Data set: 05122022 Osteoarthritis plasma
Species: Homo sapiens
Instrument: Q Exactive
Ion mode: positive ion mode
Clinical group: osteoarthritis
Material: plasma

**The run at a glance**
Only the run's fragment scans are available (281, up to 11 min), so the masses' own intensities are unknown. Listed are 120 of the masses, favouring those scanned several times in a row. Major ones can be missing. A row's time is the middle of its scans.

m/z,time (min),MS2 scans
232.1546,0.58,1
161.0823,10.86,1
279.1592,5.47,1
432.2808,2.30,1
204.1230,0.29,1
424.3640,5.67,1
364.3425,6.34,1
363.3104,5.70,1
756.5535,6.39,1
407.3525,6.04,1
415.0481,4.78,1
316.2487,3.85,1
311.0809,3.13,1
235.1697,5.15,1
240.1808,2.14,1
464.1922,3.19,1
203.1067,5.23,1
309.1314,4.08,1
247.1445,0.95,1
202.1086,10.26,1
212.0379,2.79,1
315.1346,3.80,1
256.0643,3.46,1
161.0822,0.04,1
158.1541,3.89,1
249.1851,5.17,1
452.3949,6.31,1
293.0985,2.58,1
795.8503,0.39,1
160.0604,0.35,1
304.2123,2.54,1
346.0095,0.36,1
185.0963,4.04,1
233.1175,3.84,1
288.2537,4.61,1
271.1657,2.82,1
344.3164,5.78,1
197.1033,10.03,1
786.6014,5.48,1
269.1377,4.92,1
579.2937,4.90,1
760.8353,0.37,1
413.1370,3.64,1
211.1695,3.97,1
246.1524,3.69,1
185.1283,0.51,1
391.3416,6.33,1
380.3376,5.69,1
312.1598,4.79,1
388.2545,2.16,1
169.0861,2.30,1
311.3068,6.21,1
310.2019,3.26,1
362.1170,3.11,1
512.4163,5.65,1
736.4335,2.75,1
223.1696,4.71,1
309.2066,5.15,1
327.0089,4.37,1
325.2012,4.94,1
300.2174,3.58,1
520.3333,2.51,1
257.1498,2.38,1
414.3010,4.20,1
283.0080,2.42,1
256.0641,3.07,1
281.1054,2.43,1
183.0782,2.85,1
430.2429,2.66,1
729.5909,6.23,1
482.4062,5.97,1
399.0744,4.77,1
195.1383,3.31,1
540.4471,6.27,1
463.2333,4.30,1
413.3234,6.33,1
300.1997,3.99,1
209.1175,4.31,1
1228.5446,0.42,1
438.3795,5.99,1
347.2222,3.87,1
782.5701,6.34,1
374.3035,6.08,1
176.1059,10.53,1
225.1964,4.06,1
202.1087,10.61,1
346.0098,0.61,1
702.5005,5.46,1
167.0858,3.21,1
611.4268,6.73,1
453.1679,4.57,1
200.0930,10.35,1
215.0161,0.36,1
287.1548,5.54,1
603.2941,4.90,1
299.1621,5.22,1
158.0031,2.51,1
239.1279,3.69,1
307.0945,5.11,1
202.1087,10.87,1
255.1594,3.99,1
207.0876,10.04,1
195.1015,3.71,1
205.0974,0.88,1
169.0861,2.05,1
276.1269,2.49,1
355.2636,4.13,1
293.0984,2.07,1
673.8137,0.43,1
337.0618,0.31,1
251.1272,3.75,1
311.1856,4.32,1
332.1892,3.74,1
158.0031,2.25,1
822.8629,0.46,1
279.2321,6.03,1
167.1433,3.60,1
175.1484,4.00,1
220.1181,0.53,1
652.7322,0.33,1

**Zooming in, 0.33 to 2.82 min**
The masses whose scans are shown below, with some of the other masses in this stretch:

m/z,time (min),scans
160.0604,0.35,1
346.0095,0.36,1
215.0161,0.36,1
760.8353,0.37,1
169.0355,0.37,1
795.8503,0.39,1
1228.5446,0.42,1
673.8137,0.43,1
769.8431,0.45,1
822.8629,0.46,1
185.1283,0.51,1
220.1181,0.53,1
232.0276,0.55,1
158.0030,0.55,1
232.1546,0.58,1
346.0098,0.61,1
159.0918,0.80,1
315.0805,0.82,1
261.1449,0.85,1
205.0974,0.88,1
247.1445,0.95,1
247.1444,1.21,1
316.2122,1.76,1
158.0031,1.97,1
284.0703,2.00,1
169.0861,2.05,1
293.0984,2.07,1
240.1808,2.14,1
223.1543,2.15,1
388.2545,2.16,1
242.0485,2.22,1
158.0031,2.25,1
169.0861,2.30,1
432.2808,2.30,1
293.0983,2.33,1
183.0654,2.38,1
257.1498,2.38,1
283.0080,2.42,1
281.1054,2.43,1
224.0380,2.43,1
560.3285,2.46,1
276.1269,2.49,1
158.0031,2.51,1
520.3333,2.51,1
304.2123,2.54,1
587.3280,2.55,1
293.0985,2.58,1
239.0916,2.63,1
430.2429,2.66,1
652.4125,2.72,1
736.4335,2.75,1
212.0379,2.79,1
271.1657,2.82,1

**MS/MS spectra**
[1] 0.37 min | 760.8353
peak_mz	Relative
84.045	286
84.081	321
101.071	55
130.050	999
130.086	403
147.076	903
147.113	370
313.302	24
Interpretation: Low-mass fragments fit 147.113 C6H15N2O2+, 147.076 C5H11N2O3+, 130.086 C6H12NO2+, 130.050 C5H8NO3+, 101.071 C4H9N2O+, 84.081 C5H10N+, 84.045 C4H6NO+.

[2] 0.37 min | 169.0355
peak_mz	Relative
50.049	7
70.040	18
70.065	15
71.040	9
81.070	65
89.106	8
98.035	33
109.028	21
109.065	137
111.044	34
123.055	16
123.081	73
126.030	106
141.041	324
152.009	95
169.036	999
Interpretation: Tentatively Uric acid, O=c1[nH]c(=O)c2[nH]c(O)nc2[nH]1 (C5H4N4O3, [M+H]+). Class: Imidazopyrimidines.
Fragment ions:
  m/z 98.035 C3H4N3O+
  m/z 126.030 C4H4N3O2+
  m/z 141.041 C4H5N4O2+
  m/z 169.036 precursor
Candidates for C5H4N4O3 [M+H]+, with the chance of each:
  0.62 Uric acid, O=c1[nH]c(=O)c2[nH]c(O)nc2[nH]1
  0.16 2,4-dihydro-1H-pyrazolo[4,3-d]pyrimidine-3,5,7-trione, O=c1[nH]c(=O)c2[nH][nH]c(=O)c2[nH]1
  0.06 5-amino-3,6-dihydro-[1,3]oxazolo[4,5-d]pyrimidine-2,7-dione, Nc1nc2[nH]c(=O)oc2c(=O)[nH]1
  0.16 not listed

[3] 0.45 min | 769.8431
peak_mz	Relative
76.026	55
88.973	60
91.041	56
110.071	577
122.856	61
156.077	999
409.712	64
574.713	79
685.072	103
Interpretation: Low-mass fragments fit 156.077 C6H10N3O2+, 110.071 C5H8N3+.

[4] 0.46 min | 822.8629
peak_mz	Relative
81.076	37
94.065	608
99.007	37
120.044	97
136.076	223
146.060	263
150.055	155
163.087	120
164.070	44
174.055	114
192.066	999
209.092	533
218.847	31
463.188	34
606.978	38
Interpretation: Low-mass fragments fit 136.076 C8H10NO+, 94.065 C6H8N+.

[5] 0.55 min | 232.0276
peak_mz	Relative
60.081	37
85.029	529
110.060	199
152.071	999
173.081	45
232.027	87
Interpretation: [M+H]+ of C8H9NO5S, probably Paracetamol sulfate, CC(=O)Nc1ccc(OS(=O)(=O)O)cc1. Class: Organic sulfuric acids and derivatives.
Fragment ions:
  m/z 85.029 C4H5O2+
  m/z 110.060 C6H8NO+
  m/z 152.071 C8H10NO2+ (piece *Oc1ccc(NC(C)=O)cc1)
  m/z 232.027 precursor
Candidates for C8H9NO5S [M+H]+, with the chance of each:
  0.80 Paracetamol sulfate, CC(=O)Nc1ccc(OS(=O)(=O)O)cc1
  0.20 not listed

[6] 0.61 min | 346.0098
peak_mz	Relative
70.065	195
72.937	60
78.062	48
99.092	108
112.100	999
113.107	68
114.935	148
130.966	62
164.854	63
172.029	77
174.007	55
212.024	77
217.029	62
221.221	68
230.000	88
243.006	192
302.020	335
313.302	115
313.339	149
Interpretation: Precursor loses CO2 to 302.020. Low-mass fragments fit 113.107 C6H13N2+, 99.092 C5H11N2+, 70.065 C4H8N+.

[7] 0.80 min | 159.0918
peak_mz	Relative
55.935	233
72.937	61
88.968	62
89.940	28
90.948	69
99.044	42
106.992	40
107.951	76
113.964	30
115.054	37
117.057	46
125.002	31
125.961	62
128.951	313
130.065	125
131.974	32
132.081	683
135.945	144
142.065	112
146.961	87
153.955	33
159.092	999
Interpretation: Composition C10H11N2+; not identified further.

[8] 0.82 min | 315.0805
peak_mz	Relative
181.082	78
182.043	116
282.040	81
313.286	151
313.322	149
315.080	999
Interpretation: Best ion formula, uncertain: C10H16N2NaO8+.

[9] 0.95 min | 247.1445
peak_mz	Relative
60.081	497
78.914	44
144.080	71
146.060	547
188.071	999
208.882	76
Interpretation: [M]+ of C14H19N2O2, probably Hypaphorine, C[N+](C)(C)C(Cc1c[nH]c2ccccc12)C(=O)O. Class: Carboxylic acids and derivatives.
Fragment ions:
  m/z 60.081 C3H10N+ protonated trimethylamine
  m/z 144.080 C10H10N+
  m/z 146.060 C9H8NO+
  m/z 188.071 C11H10NO2+ (piece *C(Cc1c[nH]c2ccccc12)C(=O)O)
Candidates for C14H19N2O2 [M]+, with the chance of each:
  0.90 Hypaphorine, C[N+](C)(C)C(Cc1c[nH]c2ccccc12)C(=O)O
  0.10 not listed

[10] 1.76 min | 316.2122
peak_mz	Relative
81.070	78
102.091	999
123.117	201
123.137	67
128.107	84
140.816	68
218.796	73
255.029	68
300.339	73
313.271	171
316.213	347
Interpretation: Best ion formula, uncertain: C16H30NO5+.
Fragment ions:
  m/z 81.070 C6H9+
  m/z 102.091 C5H12NO+
  m/z 123.117 C9H15+
  m/z 128.107 C7H14NO+
  m/z 316.213 precursor

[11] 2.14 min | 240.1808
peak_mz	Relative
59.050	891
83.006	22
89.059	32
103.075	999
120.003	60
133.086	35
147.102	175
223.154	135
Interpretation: [M+NH4]+ of C10H22O5: Tetraglyme, COCCOCCOCCOCCOC. Class: Organooxygen compounds.
Fragment ions:
  m/z 59.050 C3H7O+
  m/z 103.075 C5H11O2+ (piece *CCOCCOC)
  m/z 147.102 C7H15O3+ (piece *CCOCCOCCOC)
  m/z 223.154 C10H23O5+
Candidates for C10H22O5 [M+NH4]+, with the chance of each:
  0.99 Tetraglyme, COCCOCCOCCOCCOC
  0.01 not listed

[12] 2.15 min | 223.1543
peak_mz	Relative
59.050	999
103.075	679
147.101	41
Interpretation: Elutes with scan 11, and together they fit one molecule, C10H22O5, as [M+NH4]+ there and [M+H]+ here. Tentatively Tetraglyme, COCCOCCOCCOCCOC (C10H22O5, [M+H]+). Class: Organooxygen compounds.
Fragment ions:
  m/z 59.050 C3H7O+
  m/z 103.075 C5H11O2+
  m/z 147.101 C7H15O3+
Candidates for C10H22O5 [M+H]+, with the chance of each:
  0.64 Tetraglyme, COCCOCCOCCOCCOC
  0.36 not listed

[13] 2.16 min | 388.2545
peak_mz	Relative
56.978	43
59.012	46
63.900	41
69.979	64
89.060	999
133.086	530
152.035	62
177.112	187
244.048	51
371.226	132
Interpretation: [M+NH4]+ of C16H34O9, probably Octaethylene glycol, OCCOCCOCCOCCOCCOCCOCCOCCO. Class: Organooxygen compounds.
Fragment ions:
  m/z 89.060 C4H9O2+ (piece *CCOCCO)
  m/z 133.086 C6H13O3+ (piece *CCOCCOCCO)
  m/z 152.035 C7H6NO3+
  m/z 177.112 C8H17O4+ (piece *CCOCCOCCOCCO)
Candidates for C16H34O9 [M+NH4]+, with the chance of each:
  0.89 Octaethylene glycol, OCCOCCOCCOCCOCCOCCOCCOCCO
  0.11 not listed

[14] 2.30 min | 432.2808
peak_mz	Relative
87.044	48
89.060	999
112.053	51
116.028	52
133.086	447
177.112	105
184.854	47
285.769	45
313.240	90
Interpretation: [M+NH4]+ of C18H38O10, probably Nonaethylene glycol, OCCOCCOCCOCCOCCOCCOCCOCCOCCO. Class: Organooxygen compounds.
Fragment ions:
  m/z 87.044 C4H7O2+
  m/z 89.060 C4H9O2+ (piece *CCOCCO)
  m/z 133.086 C6H13O3+ (piece *CCOCCOCCO)
  m/z 177.112 C8H17O4+ (piece *CCOCCOCCOCCO)
Candidates for C18H38O10 [M+NH4]+, with the chance of each:
  0.85 Nonaethylene glycol, OCCOCCOCCOCCOCCOCCOCCOCCOCCO
  0.15 not listed

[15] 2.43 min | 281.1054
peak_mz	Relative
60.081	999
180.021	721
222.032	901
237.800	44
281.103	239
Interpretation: Likely formula C14H18ClN2O2 ([M]+, ion C14H18ClN2O2+).
Fragment ions:
  m/z 60.081 C3H10N+
  m/z 180.021 C9H7ClNO+
  m/z 222.032 C11H9ClNO2+
  m/z 281.103 precursor
Candidates for C14H18ClN2O2 [M]+, with the chance of each:
  0.07 C[N+](C)(C)C(Cc1c[nH]c2ccc(Cl)cc12)C(=O)O (in silico)
  0.05 C[N+](C)(C)C(Cc1c[nH]c2c(Cl)cccc12)C(=O)O (in silico)
  0.88 not listed

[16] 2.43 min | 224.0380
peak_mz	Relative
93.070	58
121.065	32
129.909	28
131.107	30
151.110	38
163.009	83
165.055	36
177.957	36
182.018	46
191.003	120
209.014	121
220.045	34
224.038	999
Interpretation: Likely formula C10H9NO3S ([M+H]+, ion C10H10NO3S+).
Fragment ions:
  m/z 93.070 C7H9+
  m/z 121.065 C8H9O+
  m/z 163.009 C8H5NOS+•
  m/z 165.055 C9H9O3+
  m/z 191.003 C9H5NO2S+•
  m/z 209.014 C9H7NO3S+•
  m/z 224.038 precursor
Candidates for C10H9NO3S [M+H]+, with the chance of each:
  0.15 COc1ccc2c(c1OC)C(=O)NC2=S (in silico)
  0.85 not listed

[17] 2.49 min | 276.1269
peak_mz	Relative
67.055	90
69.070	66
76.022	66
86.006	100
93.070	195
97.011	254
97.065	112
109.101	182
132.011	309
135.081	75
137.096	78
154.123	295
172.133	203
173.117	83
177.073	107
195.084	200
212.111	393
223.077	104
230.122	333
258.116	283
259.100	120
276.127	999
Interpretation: Tentatively 2-(7-carboxyheptyl)-1,3-thiazolidine-4-carboxylic acid, O=C(O)CCCCCCCC1NC(C(=O)O)CS1 (C12H21NO4S, [M+H]+). Class: Carboxylic acids and derivatives.
Fragment ions:
  m/z 67.055 C5H7+
  m/z 69.070 C5H9+
  m/z 76.022 C2H6NS+
  m/z 86.006 C3H4NS+
  m/z 93.070 C7H9+
  m/z 97.011 C5H5S+
  m/z 97.065 C6H9O+
  m/z 109.101 C8H13+
  m/z 132.011 C4H6NO2S+
  m/z 135.081 C9H11O+
  m/z 137.096 C9H13O+
  m/z 154.123 C9H16NO+
  m/z 172.133 C9H18NO2+
  m/z 173.117 C9H17O3+
  m/z 177.073 C11H13S+
  m/z 195.084 C11H15OS+
  m/z 212.111 C11H18NOS+
  m/z 258.116 C12H20NO3S+
  m/z 259.100 C12H19O4S+
  m/z 276.127 precursor
Candidates for C12H21NO4S [M+H]+, with the chance of each:
  0.66 2-(7-carboxyheptyl)-1,3-thiazolidine-4-carboxylic acid, O=C(O)CCCCCCCC1NC(C(=O)O)CS1
  0.34 not listed

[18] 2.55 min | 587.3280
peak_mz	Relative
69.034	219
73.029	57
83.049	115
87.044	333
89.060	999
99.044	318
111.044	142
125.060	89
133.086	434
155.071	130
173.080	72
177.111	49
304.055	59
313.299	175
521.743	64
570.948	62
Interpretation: Likely formula C26H50O14 ([M+H]+, ion C26H51O14+).
Fragment ions:
  m/z 69.034 C4H5O+
  m/z 73.029 C3H5O2+
  m/z 83.049 C5H7O+
  m/z 87.044 C4H7O2+
  m/z 89.060 C4H9O2+
  m/z 99.044 C5H7O2+
  m/z 111.044 C6H7O2+
  m/z 125.060 C7H9O2+
  m/z 133.086 C6H13O3+
  m/z 155.071 C8H11O3+
  m/z 173.080 C8H13O4+
  m/z 177.111 C8H17O4+
Candidates for C26H50O14 [M+H]+, with the chance of each:
  0.09 OCCOCCOCCOCCOCCOC1COC2C(OCCOCCOCCOCCOCCO)COC12 (in silico)
  0.04 O=C(CCCCC(=O)OCCOCCOCCOCCOCCO)OCCOCCOCCOCCOCCO (in silico)
  0.87 not listed

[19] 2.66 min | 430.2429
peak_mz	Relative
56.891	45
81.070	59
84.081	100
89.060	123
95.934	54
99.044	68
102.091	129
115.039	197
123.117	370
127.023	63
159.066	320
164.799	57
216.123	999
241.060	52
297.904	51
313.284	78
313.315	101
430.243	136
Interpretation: [M+H]+ of C21H35NO8, probably COC(=O)CCC(=O)OCCN1C(C)(C)CC(OC(=O)CCC(=O)OC)CC1(C)C.
Fragment ions:
  m/z 81.070 C6H9+
  m/z 84.081 C5H10N+ tetrahydropyridinium (piperidine type)
  m/z 89.060 C4H9O2+ (piece *CCC(=O)OC)
  m/z 99.044 C5H7O2+
  m/z 102.091 C5H12NO+
  m/z 115.039 C5H7O3+ (piece *C(=O)CCC(=O)OC)
  m/z 123.117 C9H15+
  m/z 159.066 C7H11O4+ (piece *CCOC(=O)CCC(=O)OC)
  m/z 216.123 C10H18NO4+
  m/z 430.243 precursor
Candidates for C21H35NO8 [M+H]+, with the chance of each:
  0.75 COC(=O)CCC(=O)OCCN1C(C)(C)CC(OC(=O)CCC(=O)OC)CC1(C)C
  0.25 not listed

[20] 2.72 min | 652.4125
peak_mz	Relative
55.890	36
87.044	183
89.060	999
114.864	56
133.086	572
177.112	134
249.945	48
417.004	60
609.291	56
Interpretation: [M+NH4]+ of C28H58O15, probably HO-PEG14-OH, OCCOCCOCCOCCOCCOCCOCCOCCOCCOCCOCCOCCOCCOCCO. Class: Organooxygen compounds.
Fragment ions:
  m/z 87.044 C4H7O2+
  m/z 89.060 C4H9O2+ (piece *CCOCCO)
  m/z 133.086 C6H13O3+ (piece *CCOCCOCCO)
  m/z 177.112 C8H17O4+ (piece *CCOCCOCCOCCO)
Candidates for C28H58O15 [M+NH4]+, with the chance of each:
  0.85 HO-PEG14-OH, OCCOCCOCCOCCOCCOCCOCCOCCOCCOCCOCCOCCOCCOCCO
  0.15 not listed

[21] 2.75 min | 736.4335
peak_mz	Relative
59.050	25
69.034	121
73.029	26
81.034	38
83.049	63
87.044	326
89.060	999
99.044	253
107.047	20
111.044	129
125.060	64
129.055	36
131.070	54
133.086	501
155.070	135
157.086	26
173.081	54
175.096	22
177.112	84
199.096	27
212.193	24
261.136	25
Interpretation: Likely formula C32H62O17 ([M+NH4]+, ion C32H66NO17+).
Fragment ions:
  m/z 69.034 C4H5O+
  m/z 83.049 C5H7O+
  m/z 87.044 C4H7O2+
  m/z 89.060 C4H9O2+
  m/z 99.044 C5H7O2+
  m/z 111.044 C6H7O2+
  m/z 125.060 C7H9O2+
  m/z 131.070 C6H11O3+
  m/z 133.086 C6H13O3+
  m/z 155.070 C8H11O3+
  m/z 173.081 C8H13O4+
  m/z 177.112 C8H17O4+
Candidates for C32H62O17 [M+NH4]+, with the chance of each:
  0.12 OCCOCCOCCOCCOCCOCCOCCOC1COC2C(OCCOCCOCCOCCOCCOCCO)COC12 (in silico)
  0.88 not listed

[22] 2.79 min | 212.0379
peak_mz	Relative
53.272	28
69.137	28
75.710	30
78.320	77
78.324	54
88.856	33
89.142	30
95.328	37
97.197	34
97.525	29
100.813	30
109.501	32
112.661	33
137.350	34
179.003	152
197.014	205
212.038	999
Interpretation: Likely formula C9H9NO3S ([M+H]+, ion C9H10NO3S+).

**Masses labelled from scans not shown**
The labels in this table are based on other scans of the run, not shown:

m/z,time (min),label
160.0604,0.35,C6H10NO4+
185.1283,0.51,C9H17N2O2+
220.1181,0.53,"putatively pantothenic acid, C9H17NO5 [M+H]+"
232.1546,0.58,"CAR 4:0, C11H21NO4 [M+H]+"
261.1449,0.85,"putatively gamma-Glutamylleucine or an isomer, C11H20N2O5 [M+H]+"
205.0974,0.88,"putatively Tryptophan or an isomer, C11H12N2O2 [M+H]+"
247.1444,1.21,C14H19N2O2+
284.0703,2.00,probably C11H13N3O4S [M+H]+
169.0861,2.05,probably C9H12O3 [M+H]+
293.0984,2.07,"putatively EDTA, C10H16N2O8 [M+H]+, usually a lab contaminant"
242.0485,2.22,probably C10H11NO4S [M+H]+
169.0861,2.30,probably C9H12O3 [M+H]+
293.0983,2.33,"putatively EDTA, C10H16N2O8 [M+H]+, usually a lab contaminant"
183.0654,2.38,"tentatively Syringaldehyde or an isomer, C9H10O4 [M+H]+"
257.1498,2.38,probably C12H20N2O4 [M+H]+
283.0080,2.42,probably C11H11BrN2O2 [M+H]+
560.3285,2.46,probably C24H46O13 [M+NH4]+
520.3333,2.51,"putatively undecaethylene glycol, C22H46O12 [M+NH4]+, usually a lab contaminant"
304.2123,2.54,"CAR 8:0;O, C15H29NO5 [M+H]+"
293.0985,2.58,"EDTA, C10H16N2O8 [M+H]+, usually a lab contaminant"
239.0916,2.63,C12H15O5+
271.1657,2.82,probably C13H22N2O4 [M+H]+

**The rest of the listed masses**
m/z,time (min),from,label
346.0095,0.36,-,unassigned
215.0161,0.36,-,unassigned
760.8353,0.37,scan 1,unassigned
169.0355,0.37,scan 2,"tentatively Uric acid, C5H4N4O3 [M+H]+"
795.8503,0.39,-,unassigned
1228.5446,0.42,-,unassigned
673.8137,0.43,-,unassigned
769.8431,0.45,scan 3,unassigned
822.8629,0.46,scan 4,unassigned
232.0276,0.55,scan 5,"likely Paracetamol sulfate, C8H9NO5S [M+H]+"
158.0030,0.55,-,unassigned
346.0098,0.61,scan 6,unassigned
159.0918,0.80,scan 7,probably C10H11N2+
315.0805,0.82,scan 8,tentatively C10H16N2NaO8+
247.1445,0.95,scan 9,"likely Hypaphorine, C14H19N2O2 [M]+"
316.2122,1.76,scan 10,tentatively C16H30NO5+
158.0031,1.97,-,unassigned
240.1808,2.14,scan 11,"Tetraglyme, C10H22O5 [M+NH4]+, usually a lab contaminant"
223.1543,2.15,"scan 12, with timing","probably [M+H]+ of the molecule that gives 240.1808 (Tetraglyme), usually a lab contaminant"
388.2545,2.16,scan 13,"likely Octaethylene glycol, C16H34O9 [M+NH4]+, usually a lab contaminant"
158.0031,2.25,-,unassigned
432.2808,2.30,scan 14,"likely Nonaethylene glycol, C18H38O10 [M+NH4]+, usually a lab contaminant"
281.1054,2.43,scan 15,probably C14H18ClN2O2 [M]+
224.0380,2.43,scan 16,probably C10H9NO3S [M+H]+
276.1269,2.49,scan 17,"tentatively 2-(7-carboxyheptyl)-1,3-thiazolidine-4-carboxylic acid, C12H21NO4S [M+H]+"
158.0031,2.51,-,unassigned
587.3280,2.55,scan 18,probably C26H50O14 [M+H]+
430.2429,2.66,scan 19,"likely COC(=O)CCC(=O)OCCN1C(C)(C)CC(OC(=O)CCC(=O)OC)CC1(C)C, C21H35NO8 [M+H]+, usually a lab contaminant"
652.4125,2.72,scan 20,"likely HO-PEG14-OH, C28H58O15 [M+NH4]+, usually a lab contaminant"
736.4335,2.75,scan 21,probably C32H62O17 [M+NH4]+
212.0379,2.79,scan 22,probably C9H9NO3S [M+H]+

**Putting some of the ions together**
- At 2.14 min, 2 masses probably come from one molecule, Tetraglyme (C10H22O5), usually a lab contaminant: 240.1808 [M+NH4]+ and 223.1543 [M+H]+.